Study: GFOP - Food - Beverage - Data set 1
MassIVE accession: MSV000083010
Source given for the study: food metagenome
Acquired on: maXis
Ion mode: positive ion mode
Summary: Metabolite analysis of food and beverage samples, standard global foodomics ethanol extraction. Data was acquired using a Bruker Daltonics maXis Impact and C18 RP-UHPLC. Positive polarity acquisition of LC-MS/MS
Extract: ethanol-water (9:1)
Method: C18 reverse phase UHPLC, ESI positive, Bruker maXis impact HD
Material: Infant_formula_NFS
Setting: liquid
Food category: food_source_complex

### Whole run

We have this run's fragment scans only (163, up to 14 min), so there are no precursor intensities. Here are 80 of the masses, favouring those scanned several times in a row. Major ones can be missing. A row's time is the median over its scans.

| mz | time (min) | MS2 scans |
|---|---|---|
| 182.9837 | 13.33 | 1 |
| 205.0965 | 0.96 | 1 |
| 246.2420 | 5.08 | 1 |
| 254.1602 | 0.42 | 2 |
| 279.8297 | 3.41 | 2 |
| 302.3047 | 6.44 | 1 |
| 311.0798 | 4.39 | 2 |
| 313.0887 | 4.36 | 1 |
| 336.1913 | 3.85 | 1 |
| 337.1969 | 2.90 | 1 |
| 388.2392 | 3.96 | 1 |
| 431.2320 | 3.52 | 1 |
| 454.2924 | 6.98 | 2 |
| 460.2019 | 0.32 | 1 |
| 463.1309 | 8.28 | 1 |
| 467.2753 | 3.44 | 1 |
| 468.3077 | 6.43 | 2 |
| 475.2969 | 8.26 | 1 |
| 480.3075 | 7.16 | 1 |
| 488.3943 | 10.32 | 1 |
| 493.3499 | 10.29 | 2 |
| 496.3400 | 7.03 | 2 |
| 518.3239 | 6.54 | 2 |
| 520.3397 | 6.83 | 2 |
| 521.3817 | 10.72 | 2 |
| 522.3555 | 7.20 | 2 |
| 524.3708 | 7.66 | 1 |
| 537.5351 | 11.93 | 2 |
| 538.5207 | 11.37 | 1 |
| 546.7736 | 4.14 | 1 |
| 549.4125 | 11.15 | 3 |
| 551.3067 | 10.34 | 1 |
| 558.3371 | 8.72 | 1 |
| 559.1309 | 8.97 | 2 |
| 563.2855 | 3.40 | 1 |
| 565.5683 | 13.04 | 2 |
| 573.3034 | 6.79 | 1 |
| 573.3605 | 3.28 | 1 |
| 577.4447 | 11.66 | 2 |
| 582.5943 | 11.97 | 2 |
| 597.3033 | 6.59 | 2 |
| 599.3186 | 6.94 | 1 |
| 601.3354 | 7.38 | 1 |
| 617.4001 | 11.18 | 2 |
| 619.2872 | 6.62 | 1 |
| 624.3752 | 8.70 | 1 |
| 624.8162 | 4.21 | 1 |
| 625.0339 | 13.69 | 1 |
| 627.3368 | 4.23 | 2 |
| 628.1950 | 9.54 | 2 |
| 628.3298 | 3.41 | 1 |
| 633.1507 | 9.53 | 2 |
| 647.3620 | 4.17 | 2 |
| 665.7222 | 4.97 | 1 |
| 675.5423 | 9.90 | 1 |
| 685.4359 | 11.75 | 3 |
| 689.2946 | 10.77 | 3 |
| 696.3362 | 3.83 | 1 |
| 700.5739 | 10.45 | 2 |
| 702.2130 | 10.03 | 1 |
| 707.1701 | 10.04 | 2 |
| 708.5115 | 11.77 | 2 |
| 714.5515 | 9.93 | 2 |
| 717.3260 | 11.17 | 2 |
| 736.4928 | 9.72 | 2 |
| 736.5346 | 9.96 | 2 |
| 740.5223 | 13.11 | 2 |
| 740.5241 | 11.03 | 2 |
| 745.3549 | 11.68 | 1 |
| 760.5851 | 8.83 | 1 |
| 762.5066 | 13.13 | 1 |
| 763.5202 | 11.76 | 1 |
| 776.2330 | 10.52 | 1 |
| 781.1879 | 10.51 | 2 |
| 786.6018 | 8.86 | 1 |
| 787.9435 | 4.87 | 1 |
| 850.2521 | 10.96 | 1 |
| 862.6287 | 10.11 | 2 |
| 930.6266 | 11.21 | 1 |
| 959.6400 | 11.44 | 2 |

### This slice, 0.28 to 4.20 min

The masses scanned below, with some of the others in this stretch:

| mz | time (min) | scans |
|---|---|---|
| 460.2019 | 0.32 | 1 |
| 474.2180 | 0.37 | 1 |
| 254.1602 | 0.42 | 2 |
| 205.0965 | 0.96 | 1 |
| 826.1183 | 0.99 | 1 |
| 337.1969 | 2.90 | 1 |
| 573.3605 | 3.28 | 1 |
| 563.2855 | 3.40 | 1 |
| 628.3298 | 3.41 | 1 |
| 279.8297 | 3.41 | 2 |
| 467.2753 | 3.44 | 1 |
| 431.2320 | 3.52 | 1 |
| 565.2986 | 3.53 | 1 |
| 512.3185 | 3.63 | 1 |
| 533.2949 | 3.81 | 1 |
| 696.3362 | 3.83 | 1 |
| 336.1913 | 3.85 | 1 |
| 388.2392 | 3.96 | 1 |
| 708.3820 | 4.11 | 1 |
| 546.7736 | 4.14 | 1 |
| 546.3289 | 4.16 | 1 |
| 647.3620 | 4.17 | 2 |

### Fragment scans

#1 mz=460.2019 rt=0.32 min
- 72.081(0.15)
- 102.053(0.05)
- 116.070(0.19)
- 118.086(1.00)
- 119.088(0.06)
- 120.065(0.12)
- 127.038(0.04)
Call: Tentative formulas, best first: C21H34NO8S+, score 0.14. By mass alone: 120.065 C4H10NO3+, 118.086 C5H12NO2+, 116.070 C5H10NO2+, 102.053 C4H8NO2+, 72.081 C4H10N+.

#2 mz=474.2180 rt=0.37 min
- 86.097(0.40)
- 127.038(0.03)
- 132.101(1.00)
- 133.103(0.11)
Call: Best ion formula, uncertain: C18H36NO13+. Another ion of the same compound would help confirm this.
Peaks: 86.097: C5H12N+; 132.101: C6H14NO2+

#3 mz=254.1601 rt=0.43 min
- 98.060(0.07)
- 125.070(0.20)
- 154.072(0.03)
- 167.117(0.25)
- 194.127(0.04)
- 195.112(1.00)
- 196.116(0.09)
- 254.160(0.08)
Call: Tentatively Verpacamide A, NC(N)=NCCCC1NC(=O)C2CCCN2C1=O or a related isomer (C11H19N5O2, [M+H]+).
Peaks: 98.060: C5H8NO+; 125.070: C6H9N2O+; 167.117: C9H15N2O+ loss of C2H5N3O; 194.127: C10H16N3O+ loss of CH4N2O; 195.112: C10H15N2O2+ loss of CH5N3; 254.160: C11H20N5O2+ (precursor)

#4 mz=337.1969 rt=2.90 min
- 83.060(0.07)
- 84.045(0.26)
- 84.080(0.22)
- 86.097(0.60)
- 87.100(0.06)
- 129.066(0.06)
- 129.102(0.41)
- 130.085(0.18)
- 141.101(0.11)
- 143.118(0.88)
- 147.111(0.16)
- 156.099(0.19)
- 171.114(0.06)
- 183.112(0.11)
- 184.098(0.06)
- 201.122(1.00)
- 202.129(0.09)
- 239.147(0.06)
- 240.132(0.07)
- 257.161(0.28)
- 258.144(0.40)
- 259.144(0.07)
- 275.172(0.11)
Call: Tentative formulas, best first: C14H29N2O7+, score 0.15. By mass alone: 147.111 C6H15N2O2+, 143.118 C7H15N2O+, 86.097 C5H12N+, 84.080 C5H10N+, 84.045 C4H6NO+, 83.060 C4H7N2+.

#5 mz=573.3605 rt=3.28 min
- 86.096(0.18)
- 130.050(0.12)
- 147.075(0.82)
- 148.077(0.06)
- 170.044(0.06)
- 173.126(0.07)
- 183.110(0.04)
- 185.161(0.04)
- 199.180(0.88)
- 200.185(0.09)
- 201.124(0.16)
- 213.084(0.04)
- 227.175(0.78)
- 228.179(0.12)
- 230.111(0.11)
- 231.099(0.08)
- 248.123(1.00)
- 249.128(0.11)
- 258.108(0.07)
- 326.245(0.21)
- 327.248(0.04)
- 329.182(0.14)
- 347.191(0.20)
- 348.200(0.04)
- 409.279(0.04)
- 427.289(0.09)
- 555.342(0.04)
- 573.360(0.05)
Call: Tentatively CCC(C)C(NC(=O)C(N)CC(C)C)C(=O)NC(C(=O)NC(C(=O)NC(CCC(N)=O)C(=O)O)C(C)O)C(C)C or a related isomer (C26H48N6O8, [M+H]+).
Peaks: 86.096: C5H12N+; 130.050: C5H8NO3+; 147.075: C5H11N2O3+; 170.044: C7H8NO4+; 199.180: C11H23N2O+; 201.124: C9H17N2O3+; 227.175: C12H23N2O2+; 230.111: C9H16N3O4+; 248.123: C9H18N3O5+; 258.108: C10H16N3O5+; 326.245: C17H32N3O3+; 329.182: C14H25N4O5+; 347.191: C14H27N4O6+; 348.200: C16H30NO7+; 573.360: C26H49N6O8+ (precursor)
Structure candidates for C26H48N6O8 [M+H]+, most likely first: CCC(C)C(NC(=O)C(N)CC(C)C)C(=O)NC(C(=O)NC(C(=O)NC(CCC(N)=O)C(=O)O)C(C)O)C(C)C, p=25%; other, p=75%

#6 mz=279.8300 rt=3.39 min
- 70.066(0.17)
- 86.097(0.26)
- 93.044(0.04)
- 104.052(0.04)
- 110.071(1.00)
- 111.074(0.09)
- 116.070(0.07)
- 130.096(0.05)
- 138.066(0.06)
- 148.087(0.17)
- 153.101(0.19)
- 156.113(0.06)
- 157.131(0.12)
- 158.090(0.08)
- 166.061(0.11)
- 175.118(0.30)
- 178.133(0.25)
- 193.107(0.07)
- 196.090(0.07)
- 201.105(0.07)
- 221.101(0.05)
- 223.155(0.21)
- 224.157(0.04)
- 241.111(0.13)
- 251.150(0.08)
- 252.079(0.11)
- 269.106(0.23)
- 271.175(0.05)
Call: By mass alone: 70.066 C4H8N+.

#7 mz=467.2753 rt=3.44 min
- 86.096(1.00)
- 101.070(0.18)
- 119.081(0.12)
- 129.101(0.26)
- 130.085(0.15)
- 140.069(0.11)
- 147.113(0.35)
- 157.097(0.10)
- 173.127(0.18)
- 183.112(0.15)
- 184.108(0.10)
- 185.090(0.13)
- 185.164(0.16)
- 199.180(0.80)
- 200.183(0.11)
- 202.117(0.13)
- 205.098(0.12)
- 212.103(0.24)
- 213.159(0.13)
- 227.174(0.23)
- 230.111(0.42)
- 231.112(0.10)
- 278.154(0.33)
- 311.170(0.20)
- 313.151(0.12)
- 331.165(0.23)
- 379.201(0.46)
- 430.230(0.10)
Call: By mass alone: 101.070 C4H9N2O+, 86.096 C5H12N+.

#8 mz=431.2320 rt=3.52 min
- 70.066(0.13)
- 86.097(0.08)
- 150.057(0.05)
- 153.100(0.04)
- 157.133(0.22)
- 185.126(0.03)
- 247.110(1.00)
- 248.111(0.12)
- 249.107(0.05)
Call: Tentatively CCC(C)C(NC(=O)C(C)N)C(=O)N1CCCC1C(=O)NC(CCSC)C(=O)O or a related isomer (C19H34N4O5S, [M+H]+).
Peaks: 70.066: C4H8N+; 86.097: C5H12N+; 150.057: C5H12NO2S+; 157.133: C8H17N2O+; 247.110: C10H19N2O3S+
Structure candidates for C19H34N4O5S [M+H]+, most likely first: CCC(C)C(NC(=O)C(C)N)C(=O)N1CCCC1C(=O)NC(CCSC)C(=O)O, p=35%; CSCCC(NC(=O)C1CCCN1C(=O)C(CC(C)C)NC(=O)C(C)N)C(=O)O, p=18%; other, p=47%

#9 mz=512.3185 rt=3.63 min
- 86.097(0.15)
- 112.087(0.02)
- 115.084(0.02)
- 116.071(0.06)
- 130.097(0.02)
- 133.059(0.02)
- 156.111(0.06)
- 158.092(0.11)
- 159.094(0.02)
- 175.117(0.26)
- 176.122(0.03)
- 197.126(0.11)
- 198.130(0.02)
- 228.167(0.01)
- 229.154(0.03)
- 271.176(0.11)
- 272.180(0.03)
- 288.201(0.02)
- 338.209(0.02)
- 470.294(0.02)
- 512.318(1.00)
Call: Likely formula C23H41N7O6 ([M+H]+, ion C23H42N7O6+).
Peaks: 86.097: C5H12N+; 112.087: C5H10N3+; 116.071: C5H10NO2+; 130.097: C5H12N3O+; 133.059: C4H9N2O3+; 158.092: C6H12N3O2+; 175.117: C6H15N4O2+; 229.154: C11H21N2O3+; 271.176: C12H23N4O3+; 288.201: C12H26N5O3+; 470.294: C22H40N5O6+ loss of CH2N2; 512.318: C23H42N7O6+ (precursor)

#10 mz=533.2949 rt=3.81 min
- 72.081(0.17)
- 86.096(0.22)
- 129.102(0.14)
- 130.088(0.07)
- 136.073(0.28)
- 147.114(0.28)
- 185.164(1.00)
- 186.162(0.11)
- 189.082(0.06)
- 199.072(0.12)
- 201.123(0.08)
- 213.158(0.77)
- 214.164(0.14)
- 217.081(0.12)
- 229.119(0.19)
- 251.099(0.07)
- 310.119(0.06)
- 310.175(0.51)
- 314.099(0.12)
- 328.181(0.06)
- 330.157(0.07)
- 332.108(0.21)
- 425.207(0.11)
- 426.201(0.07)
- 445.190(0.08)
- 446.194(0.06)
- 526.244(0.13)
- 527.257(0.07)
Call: By mass alone: 86.096 C5H12N+, 72.081 C4H10N+.

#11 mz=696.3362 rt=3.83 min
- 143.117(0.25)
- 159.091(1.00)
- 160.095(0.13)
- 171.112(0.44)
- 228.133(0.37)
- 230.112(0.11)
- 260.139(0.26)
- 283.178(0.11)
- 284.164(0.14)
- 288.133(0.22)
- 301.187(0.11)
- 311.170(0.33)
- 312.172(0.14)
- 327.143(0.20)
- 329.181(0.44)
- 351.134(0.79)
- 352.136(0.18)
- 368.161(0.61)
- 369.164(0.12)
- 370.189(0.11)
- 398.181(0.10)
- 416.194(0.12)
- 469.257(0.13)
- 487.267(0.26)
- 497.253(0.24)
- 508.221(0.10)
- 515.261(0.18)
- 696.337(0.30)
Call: Tentatively CC(NC(=O)C(N)C(C)C)C(=O)NCC(=O)NC(C(=O)NC(Cc1c[nH]c2ccccc12)C(=O)NC(Cc1ccc(O)cc1)C(=O)O)C(C)O or a related isomer (C34H45N7O9, [M+H]+). Class: Polypeptides.
Peaks: 143.117: C7H15N2O+; 159.091: C10H11N2+; 171.112: C8H15N2O2+; 228.133: C10H18N3O3+; 260.139: C14H18N3O2+; 288.133: C15H18N3O3+; 301.187: C13H25N4O4+; 696.337: C34H46N7O9+ (precursor)
Structure candidates for C34H45N7O9 [M+H]+, most likely first: CC(NC(=O)C(N)C(C)C)C(=O)NCC(=O)NC(C(=O)NC(Cc1c[nH]c2ccccc12)C(=O)NC(Cc1ccc(O)cc1)C(=O)O)C(C)O, p=41%; other, p=59%

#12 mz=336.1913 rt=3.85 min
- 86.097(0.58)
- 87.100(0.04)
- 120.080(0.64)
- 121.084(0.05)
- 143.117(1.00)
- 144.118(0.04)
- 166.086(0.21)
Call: Likely formula C17H25N3O4 ([M+H]+, ion C17H26N3O4+).
Peaks: 86.097: C5H12N+; 120.080: C8H10N+; 143.117: C7H15N2O+; 166.086: C9H12NO2+
Structure candidates for C17H25N3O4 [M+H]+, most likely first: Gly-Ile-Phe, CCC(C)C(NC(=O)CN)C(=O)NC(Cc1ccccc1)C(=O)O, p=22%; Gly-Leu-Phe, CC(C)CC(NC(=O)CN)C(=O)NC(Cc1ccccc1)C(=O)O, p=19%; other, p=59%

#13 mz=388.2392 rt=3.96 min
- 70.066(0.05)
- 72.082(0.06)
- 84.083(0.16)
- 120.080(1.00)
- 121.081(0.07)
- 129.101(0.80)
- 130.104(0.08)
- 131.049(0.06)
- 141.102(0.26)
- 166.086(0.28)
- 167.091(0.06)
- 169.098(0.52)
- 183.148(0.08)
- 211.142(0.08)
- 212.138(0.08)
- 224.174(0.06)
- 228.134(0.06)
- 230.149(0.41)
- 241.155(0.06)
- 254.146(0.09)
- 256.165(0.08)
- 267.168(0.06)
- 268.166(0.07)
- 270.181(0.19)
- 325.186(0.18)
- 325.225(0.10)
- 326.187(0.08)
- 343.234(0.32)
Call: By mass alone: 72.082 C4H10N+, 70.066 C4H8N+.

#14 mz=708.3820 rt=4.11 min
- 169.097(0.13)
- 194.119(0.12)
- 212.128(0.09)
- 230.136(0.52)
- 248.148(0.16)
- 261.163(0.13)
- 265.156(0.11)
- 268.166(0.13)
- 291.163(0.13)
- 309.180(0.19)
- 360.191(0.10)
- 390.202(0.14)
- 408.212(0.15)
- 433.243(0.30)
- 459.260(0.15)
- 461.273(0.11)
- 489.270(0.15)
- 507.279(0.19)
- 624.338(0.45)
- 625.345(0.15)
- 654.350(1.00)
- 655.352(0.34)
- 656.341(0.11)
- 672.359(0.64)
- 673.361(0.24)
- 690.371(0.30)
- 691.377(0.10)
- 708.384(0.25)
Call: Best ion formula, uncertain: C34H54N5O11+.
Peaks: 169.097: C8H13N2O2+; 212.128: C11H18NO3+; 261.163: C20H21+; 291.163: C11H23N4O5+; 309.180: C16H25N2O4+; 390.202: C20H28N3O5+; 625.345: C30H49N4O10+ loss of C4H5NO; 654.350: C34H48N5O8+ loss of 3 H2O; 672.359: C34H50N5O9+ loss of 2 H2O; 690.371: C34H52N5O10+ loss of H2O; 708.384: C34H54N5O11+ (precursor)

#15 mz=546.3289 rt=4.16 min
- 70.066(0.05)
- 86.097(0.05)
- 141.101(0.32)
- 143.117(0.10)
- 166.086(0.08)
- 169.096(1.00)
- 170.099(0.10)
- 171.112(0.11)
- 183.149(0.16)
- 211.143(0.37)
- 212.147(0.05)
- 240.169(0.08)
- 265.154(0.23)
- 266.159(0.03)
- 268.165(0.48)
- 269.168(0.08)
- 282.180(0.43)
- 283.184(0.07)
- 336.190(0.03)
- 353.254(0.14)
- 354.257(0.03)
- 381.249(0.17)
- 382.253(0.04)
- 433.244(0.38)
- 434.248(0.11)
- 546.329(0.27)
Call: Tentatively CCC(C)C(N)C(=O)N1CCCC1C(=O)NC(C)C(=O)NC(C(=O)NC(Cc1ccccc1)C(=O)O)C(C)C or a related isomer (C28H43N5O6, [M+H]+).
Peaks: 70.066: C4H8N+; 86.097: C5H12N+; 141.101: C7H13N2O+; 143.117: C7H15N2O+; 166.086: C9H12NO2+; 169.096: C8H13N2O2+; 171.112: C8H15N2O2+; 183.149: C10H19N2O+; 211.143: C11H19N2O2+; 240.169: C12H22N3O2+; 265.154: C14H21N2O3+; 268.165: C13H22N3O3+; 282.180: C14H24N3O3+; 546.329: C28H44N5O6+ (precursor)
Structure candidates for C28H43N5O6 [M+H]+, most likely first: CCC(C)C(N)C(=O)N1CCCC1C(=O)NC(C)C(=O)NC(C(=O)NC(Cc1ccccc1)C(=O)O)C(C)C, p=41%; CC(C)CC(N)C(=O)N1CCCC1C(=O)NC(C)C(=O)NC(C(=O)NC(Cc1ccccc1)C(=O)O)C(C)C (in silico), p=4%; other, p=55%

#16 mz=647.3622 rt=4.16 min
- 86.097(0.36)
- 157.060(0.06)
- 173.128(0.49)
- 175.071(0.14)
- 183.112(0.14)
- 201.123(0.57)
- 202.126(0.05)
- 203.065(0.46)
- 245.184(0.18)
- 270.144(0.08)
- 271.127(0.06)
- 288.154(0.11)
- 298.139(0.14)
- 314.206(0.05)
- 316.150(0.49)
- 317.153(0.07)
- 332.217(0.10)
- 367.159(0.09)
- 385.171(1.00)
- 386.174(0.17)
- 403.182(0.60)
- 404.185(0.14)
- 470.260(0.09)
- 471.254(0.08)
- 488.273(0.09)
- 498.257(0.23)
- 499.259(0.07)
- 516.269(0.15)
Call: Tentatively CCC(C)C(NC(=O)C(CC(=O)O)NC(=O)C(N)CO)C(=O)NC(CO)C(=O)NC(CC(C)C)C(=O)NC(CC(C)C)C(=O)O or a related isomer (C28H50N6O11, [M+H]+).
Peaks: 86.097: C5H12N+; 157.060: C6H9N2O3+; 173.128: C8H17N2O2+; 183.112: C9H15N2O2+; 201.123: C9H17N2O3+; 245.184: C12H25N2O3+; 270.144: C12H20N3O4+; 288.154: C12H22N3O5+; 298.139: C13H20N3O5+; 314.206: C15H28N3O4+; 316.150: C13H22N3O6+; 332.217: C15H30N3O5+; 403.182: C16H27N4O8+

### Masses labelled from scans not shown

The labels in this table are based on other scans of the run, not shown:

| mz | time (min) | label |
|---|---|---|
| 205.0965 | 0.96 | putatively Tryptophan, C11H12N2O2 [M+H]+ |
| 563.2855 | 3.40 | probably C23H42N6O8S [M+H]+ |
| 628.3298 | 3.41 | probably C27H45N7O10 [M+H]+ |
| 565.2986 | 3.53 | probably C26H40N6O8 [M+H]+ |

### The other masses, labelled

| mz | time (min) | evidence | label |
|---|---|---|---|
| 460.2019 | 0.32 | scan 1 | no label |
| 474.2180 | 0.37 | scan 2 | tentatively C18H36NO13+ |
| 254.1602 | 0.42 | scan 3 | tentatively Verpacamide A or an isomer, C11H19N5O2 [M+H]+ |
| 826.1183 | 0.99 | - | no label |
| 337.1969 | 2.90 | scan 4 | no label |
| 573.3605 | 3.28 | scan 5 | tentatively CCC(C)C(NC(=O)C(N)CC(C)C)C(=O)NC(C(=O)NC(C(=O)NC(CCC(N)=O)C(=O)O)C(C)O)C(C)C or an isomer, C26H48N6O8 [M+H]+ |
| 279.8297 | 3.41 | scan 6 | no label |
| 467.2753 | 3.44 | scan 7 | no label |
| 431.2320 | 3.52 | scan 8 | tentatively CCC(C)C(NC(=O)C(C)N)C(=O)N1CCCC1C(=O)NC(CCSC)C(=O)O or an isomer, C19H34N4O5S [M+H]+ |
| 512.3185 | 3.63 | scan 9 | probably C23H41N7O6 [M+H]+ |
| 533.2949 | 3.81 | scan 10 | no label |
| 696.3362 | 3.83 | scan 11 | tentatively CC(NC(=O)C(N)C(C)C)C(=O)NCC(=O)NC(C(=O)NC(Cc1c[nH]c2ccccc12)C(=O)NC(Cc1ccc(O)cc1)C(=O)O)C(C)O or an isomer, C34H45N7O9 [M+H]+ |
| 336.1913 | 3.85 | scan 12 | probably C17H25N3O4 [M+H]+ |
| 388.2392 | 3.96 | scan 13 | no label |
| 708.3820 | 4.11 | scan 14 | tentatively C34H54N5O11+ |
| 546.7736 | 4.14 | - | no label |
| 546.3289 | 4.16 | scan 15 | tentatively CCC(C)C(N)C(=O)N1CCCC1C(=O)NC(C)C(=O)NC(C(=O)NC(Cc1ccccc1)C(=O)O)C(C)C or an isomer, C28H43N5O6 [M+H]+ |
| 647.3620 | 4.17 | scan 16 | tentatively CCC(C)C(NC(=O)C(CC(=O)O)NC(=O)C(N)CO)C(=O)NC(CO)C(=O)NC(CC(C)C)C(=O)NC(CC(C)C)C(=O)O or an isomer, C28H50N6O11 [M+H]+ |